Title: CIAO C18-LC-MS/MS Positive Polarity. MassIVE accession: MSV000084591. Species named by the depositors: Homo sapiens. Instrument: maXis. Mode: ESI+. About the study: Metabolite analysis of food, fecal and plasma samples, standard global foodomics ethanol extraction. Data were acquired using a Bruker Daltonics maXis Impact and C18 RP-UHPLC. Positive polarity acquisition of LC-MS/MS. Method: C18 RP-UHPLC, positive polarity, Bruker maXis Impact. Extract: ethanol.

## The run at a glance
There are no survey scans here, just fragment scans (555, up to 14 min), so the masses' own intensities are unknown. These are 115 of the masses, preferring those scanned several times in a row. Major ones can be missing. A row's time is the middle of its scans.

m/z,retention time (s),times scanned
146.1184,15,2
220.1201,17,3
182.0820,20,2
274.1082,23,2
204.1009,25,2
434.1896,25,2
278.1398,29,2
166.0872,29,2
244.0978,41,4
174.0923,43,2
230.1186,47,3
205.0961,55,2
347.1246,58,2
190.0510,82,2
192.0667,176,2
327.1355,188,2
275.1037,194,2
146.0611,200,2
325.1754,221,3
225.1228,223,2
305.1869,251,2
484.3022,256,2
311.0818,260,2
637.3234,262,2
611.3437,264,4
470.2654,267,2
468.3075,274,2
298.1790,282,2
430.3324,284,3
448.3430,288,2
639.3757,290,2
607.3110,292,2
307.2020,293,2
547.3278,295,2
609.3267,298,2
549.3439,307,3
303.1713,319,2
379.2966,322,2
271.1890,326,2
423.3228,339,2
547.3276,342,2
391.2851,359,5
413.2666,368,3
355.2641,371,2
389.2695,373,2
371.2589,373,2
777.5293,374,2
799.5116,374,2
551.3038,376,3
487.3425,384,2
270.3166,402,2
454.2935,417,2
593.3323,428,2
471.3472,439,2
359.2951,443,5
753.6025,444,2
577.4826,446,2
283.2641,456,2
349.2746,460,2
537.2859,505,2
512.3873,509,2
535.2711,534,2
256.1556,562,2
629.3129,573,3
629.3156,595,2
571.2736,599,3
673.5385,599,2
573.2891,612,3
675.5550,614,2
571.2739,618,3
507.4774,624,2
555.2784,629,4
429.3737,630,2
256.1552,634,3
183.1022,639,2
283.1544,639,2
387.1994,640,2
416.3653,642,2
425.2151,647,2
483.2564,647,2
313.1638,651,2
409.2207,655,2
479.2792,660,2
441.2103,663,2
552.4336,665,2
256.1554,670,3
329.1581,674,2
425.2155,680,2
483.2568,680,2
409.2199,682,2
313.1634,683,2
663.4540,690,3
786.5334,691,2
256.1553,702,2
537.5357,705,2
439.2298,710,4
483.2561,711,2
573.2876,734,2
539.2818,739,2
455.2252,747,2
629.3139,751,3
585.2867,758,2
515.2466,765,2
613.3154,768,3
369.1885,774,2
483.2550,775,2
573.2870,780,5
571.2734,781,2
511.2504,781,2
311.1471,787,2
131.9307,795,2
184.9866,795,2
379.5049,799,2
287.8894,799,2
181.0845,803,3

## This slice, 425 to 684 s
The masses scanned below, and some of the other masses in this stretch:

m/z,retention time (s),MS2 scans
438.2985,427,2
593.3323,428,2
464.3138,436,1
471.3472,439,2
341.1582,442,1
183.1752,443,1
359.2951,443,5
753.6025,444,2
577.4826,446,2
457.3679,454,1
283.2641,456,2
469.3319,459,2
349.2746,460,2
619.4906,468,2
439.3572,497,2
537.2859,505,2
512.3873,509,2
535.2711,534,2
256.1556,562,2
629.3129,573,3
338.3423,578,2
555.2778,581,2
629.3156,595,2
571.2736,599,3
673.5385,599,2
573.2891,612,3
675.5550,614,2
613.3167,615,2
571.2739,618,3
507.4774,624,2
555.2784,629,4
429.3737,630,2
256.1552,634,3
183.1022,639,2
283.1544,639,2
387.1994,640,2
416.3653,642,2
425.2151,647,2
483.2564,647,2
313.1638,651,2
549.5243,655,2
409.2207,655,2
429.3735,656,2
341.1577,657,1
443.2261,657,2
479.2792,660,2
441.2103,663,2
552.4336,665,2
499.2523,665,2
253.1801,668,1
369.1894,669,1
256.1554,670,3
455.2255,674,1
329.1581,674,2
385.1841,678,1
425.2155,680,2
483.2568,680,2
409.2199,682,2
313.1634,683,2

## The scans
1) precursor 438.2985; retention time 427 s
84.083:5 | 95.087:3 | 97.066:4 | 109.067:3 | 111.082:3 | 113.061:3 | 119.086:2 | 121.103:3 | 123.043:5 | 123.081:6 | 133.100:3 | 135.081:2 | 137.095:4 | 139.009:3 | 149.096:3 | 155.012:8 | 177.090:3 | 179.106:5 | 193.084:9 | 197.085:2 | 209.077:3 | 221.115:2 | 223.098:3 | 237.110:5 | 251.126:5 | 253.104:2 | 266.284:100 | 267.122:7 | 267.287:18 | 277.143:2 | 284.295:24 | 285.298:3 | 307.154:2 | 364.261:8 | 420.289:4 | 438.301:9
Peaks explained: 364.261 C18H39NO4P+, 284.295 C18H38NO+, 266.284 C18H36N+, 155.012 C3H8O5P+, 97.066 C6H9O+. Likely formula C21H44NO6P ([M+H]+, ion C21H45NO6P+). Likely class: Glycerophospholipids.

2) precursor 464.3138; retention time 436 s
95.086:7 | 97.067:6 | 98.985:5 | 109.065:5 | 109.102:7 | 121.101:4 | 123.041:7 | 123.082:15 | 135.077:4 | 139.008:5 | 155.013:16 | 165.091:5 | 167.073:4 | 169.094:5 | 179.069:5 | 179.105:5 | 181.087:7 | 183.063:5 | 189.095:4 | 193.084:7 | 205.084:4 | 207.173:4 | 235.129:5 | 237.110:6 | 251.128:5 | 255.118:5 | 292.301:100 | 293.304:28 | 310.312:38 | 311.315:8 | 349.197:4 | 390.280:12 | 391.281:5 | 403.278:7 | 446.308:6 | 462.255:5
Assigned product ions: 390.280 C20H41NO4P+, 310.312 C20H40NO+, 292.301 C20H38N+. Likely formula C23H46NO6P ([M+H]+, ion C23H47NO6P+). Likely class: Glycerophospholipids.
Ranked candidates for C23H46NO6P [M+H]+:
- CCCCCC=CCC=CCCCCCCCCNCCOP(=O)(O)OCC(O)CO (in silico) 0.14
- none of these 0.86

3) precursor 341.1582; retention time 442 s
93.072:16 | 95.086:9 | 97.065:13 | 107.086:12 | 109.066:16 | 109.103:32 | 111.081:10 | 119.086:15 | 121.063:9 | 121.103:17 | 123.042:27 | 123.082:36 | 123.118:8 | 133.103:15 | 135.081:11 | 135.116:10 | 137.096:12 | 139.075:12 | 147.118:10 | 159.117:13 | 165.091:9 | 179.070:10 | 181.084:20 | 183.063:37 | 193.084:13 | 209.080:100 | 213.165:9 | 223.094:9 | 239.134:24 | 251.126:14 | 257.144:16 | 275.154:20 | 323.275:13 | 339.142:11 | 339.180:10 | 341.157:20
Best ion formula, uncertain: C15H26NaO7+. This spectrum alone may not be enough to confirm it.

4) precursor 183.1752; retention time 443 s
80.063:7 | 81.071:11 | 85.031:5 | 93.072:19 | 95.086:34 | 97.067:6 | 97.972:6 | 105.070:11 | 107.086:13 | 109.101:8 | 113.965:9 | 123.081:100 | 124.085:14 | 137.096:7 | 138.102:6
Peaks explained: 109.101 C8H13+, 95.086 C7H11+, 81.071 C6H9+. Likely formula C12H22O ([M+H]+, ion C12H23O+). Some main peaks are unassigned, so the spectrum may be mixed.

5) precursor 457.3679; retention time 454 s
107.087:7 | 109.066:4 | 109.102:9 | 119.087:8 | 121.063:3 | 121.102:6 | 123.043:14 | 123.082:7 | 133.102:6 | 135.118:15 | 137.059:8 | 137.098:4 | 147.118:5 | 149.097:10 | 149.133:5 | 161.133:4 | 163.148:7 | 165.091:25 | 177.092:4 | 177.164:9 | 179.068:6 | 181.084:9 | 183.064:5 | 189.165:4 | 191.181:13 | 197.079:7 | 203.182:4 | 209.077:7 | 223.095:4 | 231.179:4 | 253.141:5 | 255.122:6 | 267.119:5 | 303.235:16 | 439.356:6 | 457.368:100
Fragments: 303.235 C20H31O2+, 191.181 C14H23+, 165.091 C10H13O2+, 149.097 C10H13O+, 135.118 C10H15+, 109.102 C8H13+. Ion formula C30H49O3+; adduct and structure open.

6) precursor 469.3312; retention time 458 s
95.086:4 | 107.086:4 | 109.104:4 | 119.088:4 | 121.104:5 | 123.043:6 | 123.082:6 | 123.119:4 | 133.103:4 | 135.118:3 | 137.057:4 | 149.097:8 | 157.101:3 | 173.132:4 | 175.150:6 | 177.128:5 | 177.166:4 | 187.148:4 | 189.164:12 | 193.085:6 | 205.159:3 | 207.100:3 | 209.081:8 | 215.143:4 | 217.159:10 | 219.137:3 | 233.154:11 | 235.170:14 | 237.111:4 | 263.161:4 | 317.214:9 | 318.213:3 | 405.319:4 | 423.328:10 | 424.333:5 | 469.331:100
Assigned ions: 423.328 C29H43O2+, 317.214 C20H29O3+, 235.170 C15H23O2+, 233.154 C15H21O2+, 217.159 C15H21O+, 189.164 C14H21+. Ion formula C30H45O4+; adduct and structure open.

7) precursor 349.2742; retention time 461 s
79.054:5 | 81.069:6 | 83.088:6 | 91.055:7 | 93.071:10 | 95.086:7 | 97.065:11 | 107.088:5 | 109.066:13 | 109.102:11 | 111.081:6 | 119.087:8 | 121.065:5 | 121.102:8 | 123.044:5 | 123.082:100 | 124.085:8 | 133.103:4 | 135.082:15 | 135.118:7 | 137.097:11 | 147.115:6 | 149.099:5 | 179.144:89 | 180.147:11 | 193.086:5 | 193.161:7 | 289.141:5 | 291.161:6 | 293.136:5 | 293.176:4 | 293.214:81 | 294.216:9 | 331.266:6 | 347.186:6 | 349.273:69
Assigned product ions: 293.214 C18H29O3+, 179.144 C12H19O+, 135.082 C9H11O+. Ion formula C22H37O3+; adduct and structure open.

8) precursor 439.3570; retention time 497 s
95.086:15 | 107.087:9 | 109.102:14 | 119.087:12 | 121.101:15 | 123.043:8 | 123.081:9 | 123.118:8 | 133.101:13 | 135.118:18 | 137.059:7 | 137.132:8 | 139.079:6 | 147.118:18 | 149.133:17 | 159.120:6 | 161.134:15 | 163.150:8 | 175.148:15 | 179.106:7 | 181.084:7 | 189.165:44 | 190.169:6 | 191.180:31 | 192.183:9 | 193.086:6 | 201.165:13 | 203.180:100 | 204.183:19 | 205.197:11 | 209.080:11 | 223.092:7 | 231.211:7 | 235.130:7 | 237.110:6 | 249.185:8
Assigned ions: 203.180 C15H23+, 191.180 C14H23+, 189.165 C14H21+, 149.133 C11H17+, 147.118 C11H15+, 135.118 C10H15+. Ion formula C30H47O2+; adduct and structure open.

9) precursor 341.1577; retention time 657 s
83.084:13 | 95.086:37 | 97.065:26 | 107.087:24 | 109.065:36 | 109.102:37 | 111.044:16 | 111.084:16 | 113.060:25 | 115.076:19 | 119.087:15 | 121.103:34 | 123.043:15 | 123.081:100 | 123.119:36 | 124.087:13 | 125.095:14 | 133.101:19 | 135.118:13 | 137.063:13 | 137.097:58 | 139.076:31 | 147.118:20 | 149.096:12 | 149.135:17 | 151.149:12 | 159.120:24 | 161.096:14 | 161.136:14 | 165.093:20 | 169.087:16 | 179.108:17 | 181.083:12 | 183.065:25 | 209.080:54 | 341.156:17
Best ion formula, uncertain: C15H26NaO7+. This spectrum alone may not be enough to confirm it.

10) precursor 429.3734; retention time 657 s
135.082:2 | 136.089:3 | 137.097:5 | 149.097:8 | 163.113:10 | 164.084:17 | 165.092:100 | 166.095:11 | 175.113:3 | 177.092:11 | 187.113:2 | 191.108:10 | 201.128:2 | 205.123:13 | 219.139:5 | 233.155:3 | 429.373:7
Assigned product ions: 205.123 C13H17O2+, 191.108 C12H15O2+, 177.092 C11H13O2+, 165.092 C10H13O2+, 163.113 C11H15O+, 149.097 C10H13O+. Likely formula C29H48O2 ([M+H]+, ion C29H49O2+). Likely class: Prenol lipids.

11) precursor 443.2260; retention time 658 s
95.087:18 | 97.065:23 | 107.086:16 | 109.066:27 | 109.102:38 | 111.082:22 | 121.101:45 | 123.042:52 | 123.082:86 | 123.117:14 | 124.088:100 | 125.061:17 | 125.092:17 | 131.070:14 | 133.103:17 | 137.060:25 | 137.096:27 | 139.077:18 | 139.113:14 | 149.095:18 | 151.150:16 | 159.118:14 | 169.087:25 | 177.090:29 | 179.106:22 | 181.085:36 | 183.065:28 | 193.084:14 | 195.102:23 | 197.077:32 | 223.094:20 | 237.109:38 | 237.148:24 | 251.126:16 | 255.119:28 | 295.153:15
Best ion formula, uncertain: C20H36NaO9+. A better scan would help confirm this.

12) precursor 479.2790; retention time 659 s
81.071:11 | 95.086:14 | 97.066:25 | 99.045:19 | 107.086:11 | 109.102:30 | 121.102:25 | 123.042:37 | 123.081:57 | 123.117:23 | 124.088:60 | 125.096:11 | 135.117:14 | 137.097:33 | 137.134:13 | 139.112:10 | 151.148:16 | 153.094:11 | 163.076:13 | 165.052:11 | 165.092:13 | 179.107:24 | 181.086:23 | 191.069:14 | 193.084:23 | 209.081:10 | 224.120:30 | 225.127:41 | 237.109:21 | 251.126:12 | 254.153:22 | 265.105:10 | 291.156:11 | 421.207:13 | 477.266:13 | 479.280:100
Low-mass fragments fit 137.134 C10H17+, 123.117 C9H15+, 109.102 C8H13+, 107.086 C8H11+, 95.086 C7H11+.

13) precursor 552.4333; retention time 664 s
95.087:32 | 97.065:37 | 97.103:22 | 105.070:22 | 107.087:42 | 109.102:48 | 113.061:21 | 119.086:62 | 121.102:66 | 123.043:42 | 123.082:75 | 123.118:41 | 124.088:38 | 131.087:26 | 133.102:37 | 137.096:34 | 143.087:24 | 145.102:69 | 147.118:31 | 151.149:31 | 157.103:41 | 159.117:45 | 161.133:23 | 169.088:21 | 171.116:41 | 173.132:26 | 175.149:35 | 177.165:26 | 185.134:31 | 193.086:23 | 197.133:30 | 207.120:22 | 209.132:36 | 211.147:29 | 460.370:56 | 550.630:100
Low-mass fragments fit 159.117 C12H15+, 145.102 C11H13+, 119.086 C9H11+, 109.102 C8H13+, 107.087 C8H11+.

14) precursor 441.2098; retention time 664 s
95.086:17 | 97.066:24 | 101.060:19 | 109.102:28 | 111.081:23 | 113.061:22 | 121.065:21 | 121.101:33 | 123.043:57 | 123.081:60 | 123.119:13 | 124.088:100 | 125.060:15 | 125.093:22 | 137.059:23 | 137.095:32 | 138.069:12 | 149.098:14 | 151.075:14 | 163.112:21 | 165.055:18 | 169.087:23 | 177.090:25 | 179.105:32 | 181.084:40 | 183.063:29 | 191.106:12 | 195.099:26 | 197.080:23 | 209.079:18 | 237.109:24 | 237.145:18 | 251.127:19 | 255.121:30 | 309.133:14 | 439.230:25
Low-mass fragments fit 149.098 C10H13O+, 123.119 C9H15+, 109.102 C8H13+, 97.066 C6H9O+, 95.086 C7H11+.

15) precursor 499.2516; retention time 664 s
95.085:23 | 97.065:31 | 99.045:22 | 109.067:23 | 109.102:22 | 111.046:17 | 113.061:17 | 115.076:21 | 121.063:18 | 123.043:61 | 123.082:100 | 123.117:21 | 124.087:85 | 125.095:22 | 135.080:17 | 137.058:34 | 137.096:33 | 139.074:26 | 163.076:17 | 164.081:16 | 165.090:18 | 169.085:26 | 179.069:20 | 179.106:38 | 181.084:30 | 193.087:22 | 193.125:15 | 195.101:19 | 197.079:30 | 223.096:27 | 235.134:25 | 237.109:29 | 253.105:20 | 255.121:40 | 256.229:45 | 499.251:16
Fragment formulas: 255.121 C11H20NaO5+, 137.096 C9H13O+, 97.065 C6H9O+. Best ion formula, uncertain: C23H40NaO10+.

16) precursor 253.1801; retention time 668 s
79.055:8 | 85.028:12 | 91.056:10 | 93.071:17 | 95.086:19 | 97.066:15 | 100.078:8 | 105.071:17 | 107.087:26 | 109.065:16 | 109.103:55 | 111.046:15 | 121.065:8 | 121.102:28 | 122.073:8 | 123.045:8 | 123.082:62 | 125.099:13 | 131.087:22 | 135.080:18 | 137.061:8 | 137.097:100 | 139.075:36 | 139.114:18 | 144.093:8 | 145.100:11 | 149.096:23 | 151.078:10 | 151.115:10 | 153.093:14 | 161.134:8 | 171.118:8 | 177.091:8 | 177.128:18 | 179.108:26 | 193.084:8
Fragments: 137.097 C9H13O+, 107.087 C8H11+. Likely formula C15H24O3 ([M+H]+, ion C15H25O3+).

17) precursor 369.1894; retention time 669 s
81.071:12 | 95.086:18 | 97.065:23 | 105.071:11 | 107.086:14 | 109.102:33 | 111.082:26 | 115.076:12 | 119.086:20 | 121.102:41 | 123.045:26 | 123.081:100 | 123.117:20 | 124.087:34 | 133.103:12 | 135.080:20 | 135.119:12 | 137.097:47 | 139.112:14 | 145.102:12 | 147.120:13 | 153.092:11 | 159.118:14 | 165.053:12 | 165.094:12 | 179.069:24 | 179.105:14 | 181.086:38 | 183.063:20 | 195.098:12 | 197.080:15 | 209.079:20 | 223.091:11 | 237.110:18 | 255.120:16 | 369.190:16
Best ion formula, uncertain: C17H30NaO7+. Another ion of the same compound would help confirm this.

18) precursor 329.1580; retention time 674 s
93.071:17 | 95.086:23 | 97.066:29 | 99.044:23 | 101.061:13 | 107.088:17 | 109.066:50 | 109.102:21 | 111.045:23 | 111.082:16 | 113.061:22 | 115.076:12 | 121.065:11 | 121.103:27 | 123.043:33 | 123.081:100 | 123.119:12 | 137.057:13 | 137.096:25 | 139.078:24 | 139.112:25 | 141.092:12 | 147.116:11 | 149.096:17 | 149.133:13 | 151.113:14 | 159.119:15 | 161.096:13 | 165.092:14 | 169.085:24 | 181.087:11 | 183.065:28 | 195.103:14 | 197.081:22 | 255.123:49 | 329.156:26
Mass differences fit C6H12O6 to 149.096. Best ion formula, uncertain: C14H26NaO7+. This spectrum alone may not be enough to confirm it.

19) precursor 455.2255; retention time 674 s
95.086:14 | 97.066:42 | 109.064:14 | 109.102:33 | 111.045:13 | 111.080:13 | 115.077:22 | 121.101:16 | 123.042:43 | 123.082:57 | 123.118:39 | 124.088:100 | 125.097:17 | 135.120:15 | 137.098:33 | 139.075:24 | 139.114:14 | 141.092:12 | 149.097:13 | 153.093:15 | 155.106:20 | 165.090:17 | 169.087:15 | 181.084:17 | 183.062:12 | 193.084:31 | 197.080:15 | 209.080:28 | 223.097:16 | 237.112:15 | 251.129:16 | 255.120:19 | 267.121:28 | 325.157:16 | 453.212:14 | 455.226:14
Low-mass fragments fit 123.118 C9H15+, 115.077 C6H11O2+, 109.102 C8H13+, 97.066 C6H9O+, 95.086 C7H11+.

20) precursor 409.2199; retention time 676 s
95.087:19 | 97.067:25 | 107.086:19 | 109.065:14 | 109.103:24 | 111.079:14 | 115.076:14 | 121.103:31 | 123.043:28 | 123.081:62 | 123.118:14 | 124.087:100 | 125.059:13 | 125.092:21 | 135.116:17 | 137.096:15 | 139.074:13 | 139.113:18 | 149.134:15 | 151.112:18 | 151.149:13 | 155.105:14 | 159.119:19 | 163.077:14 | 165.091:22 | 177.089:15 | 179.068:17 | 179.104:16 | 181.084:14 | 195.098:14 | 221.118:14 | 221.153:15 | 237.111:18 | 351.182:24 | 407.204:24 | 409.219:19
Best ion formula, uncertain: C20H34NaO7+. This spectrum alone may not be enough to confirm it.

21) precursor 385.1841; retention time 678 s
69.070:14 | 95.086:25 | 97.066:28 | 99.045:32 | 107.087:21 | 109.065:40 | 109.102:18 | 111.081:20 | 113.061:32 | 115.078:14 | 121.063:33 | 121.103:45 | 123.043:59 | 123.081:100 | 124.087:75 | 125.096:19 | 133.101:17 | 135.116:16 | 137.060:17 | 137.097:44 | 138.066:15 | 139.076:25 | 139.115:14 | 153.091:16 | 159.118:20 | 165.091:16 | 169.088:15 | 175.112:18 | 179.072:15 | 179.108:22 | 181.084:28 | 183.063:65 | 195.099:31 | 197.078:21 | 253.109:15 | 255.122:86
Low-mass fragments fit 159.118 C12H15+, 113.061 C6H9O2+, 107.087 C8H11+, 97.066 C6H9O+, 95.086 C7H11+. Candidate ion formulas, none certain: C17H30NaO8+, score 0.16.

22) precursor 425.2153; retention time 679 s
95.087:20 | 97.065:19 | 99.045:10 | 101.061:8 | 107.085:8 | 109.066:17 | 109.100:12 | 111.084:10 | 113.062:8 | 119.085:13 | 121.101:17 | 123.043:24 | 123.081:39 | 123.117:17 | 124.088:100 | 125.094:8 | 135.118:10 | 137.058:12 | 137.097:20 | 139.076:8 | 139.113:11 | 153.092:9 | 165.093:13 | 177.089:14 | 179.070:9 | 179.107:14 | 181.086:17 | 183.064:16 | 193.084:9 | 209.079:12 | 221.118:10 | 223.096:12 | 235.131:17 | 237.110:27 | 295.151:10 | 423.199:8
Best ion formula, uncertain: C20H34NaO8+. A better scan would help confirm this.

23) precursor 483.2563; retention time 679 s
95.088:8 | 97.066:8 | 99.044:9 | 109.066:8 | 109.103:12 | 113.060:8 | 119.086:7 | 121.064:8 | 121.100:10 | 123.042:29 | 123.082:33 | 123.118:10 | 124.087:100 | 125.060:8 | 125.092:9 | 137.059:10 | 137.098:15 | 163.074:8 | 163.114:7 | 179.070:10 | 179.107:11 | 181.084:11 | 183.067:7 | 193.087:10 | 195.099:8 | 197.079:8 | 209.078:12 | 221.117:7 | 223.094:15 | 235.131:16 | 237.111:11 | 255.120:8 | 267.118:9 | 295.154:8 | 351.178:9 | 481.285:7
Low-mass fragments fit 163.114 C11H15O+, 137.098 C9H13O+, 123.118 C9H15+, 119.086 C9H11+.

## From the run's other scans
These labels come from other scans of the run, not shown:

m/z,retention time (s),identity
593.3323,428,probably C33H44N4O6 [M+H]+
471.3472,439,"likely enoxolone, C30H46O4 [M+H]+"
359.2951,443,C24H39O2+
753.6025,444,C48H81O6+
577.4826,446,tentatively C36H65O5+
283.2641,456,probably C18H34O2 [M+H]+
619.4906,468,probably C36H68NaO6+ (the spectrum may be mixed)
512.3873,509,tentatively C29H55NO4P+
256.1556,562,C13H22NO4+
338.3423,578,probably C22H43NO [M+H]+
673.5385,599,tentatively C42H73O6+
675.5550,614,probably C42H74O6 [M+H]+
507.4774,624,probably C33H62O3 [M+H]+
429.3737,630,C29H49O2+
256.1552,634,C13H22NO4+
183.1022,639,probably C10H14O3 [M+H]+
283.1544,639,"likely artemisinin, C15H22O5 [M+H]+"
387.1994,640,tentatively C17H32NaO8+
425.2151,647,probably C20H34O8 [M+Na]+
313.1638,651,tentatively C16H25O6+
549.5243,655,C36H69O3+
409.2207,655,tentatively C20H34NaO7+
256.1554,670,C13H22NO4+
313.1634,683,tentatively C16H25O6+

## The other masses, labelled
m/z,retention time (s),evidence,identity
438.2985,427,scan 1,probably C21H44NO6P [M+H]+
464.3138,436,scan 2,probably C23H46NO6P [M+H]+
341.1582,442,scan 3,tentatively C15H26NaO7+
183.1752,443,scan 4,probably C12H22O [M+H]+ (the spectrum may be mixed)
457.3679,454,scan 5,C30H49O3+
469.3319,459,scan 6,C30H45O4+
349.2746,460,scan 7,C22H37O3+
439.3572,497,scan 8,C30H47O2+
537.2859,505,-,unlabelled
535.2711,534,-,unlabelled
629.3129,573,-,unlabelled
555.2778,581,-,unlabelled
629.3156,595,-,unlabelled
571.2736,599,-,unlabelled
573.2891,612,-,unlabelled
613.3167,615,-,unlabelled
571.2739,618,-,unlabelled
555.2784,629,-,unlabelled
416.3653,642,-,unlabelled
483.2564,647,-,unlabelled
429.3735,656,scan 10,probably C29H48O2 [M+H]+
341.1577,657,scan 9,tentatively C15H26NaO7+
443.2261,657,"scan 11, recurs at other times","tentatively C20H36NaO9+ (perhaps background, or a peak's tail)"
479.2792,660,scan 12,unlabelled
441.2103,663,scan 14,unlabelled
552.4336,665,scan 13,unlabelled
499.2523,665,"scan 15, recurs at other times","tentatively C23H40NaO10+ (perhaps background, or a peak's tail)"
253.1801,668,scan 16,probably C15H24O3 [M+H]+
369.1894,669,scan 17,tentatively C17H30NaO7+
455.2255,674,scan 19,unlabelled
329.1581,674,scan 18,tentatively C14H26NaO7+
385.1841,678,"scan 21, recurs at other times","unlabelled (perhaps background, or a peak's tail)"
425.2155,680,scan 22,tentatively C20H34NaO8+
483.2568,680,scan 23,unlabelled
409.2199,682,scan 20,tentatively C20H34NaO7+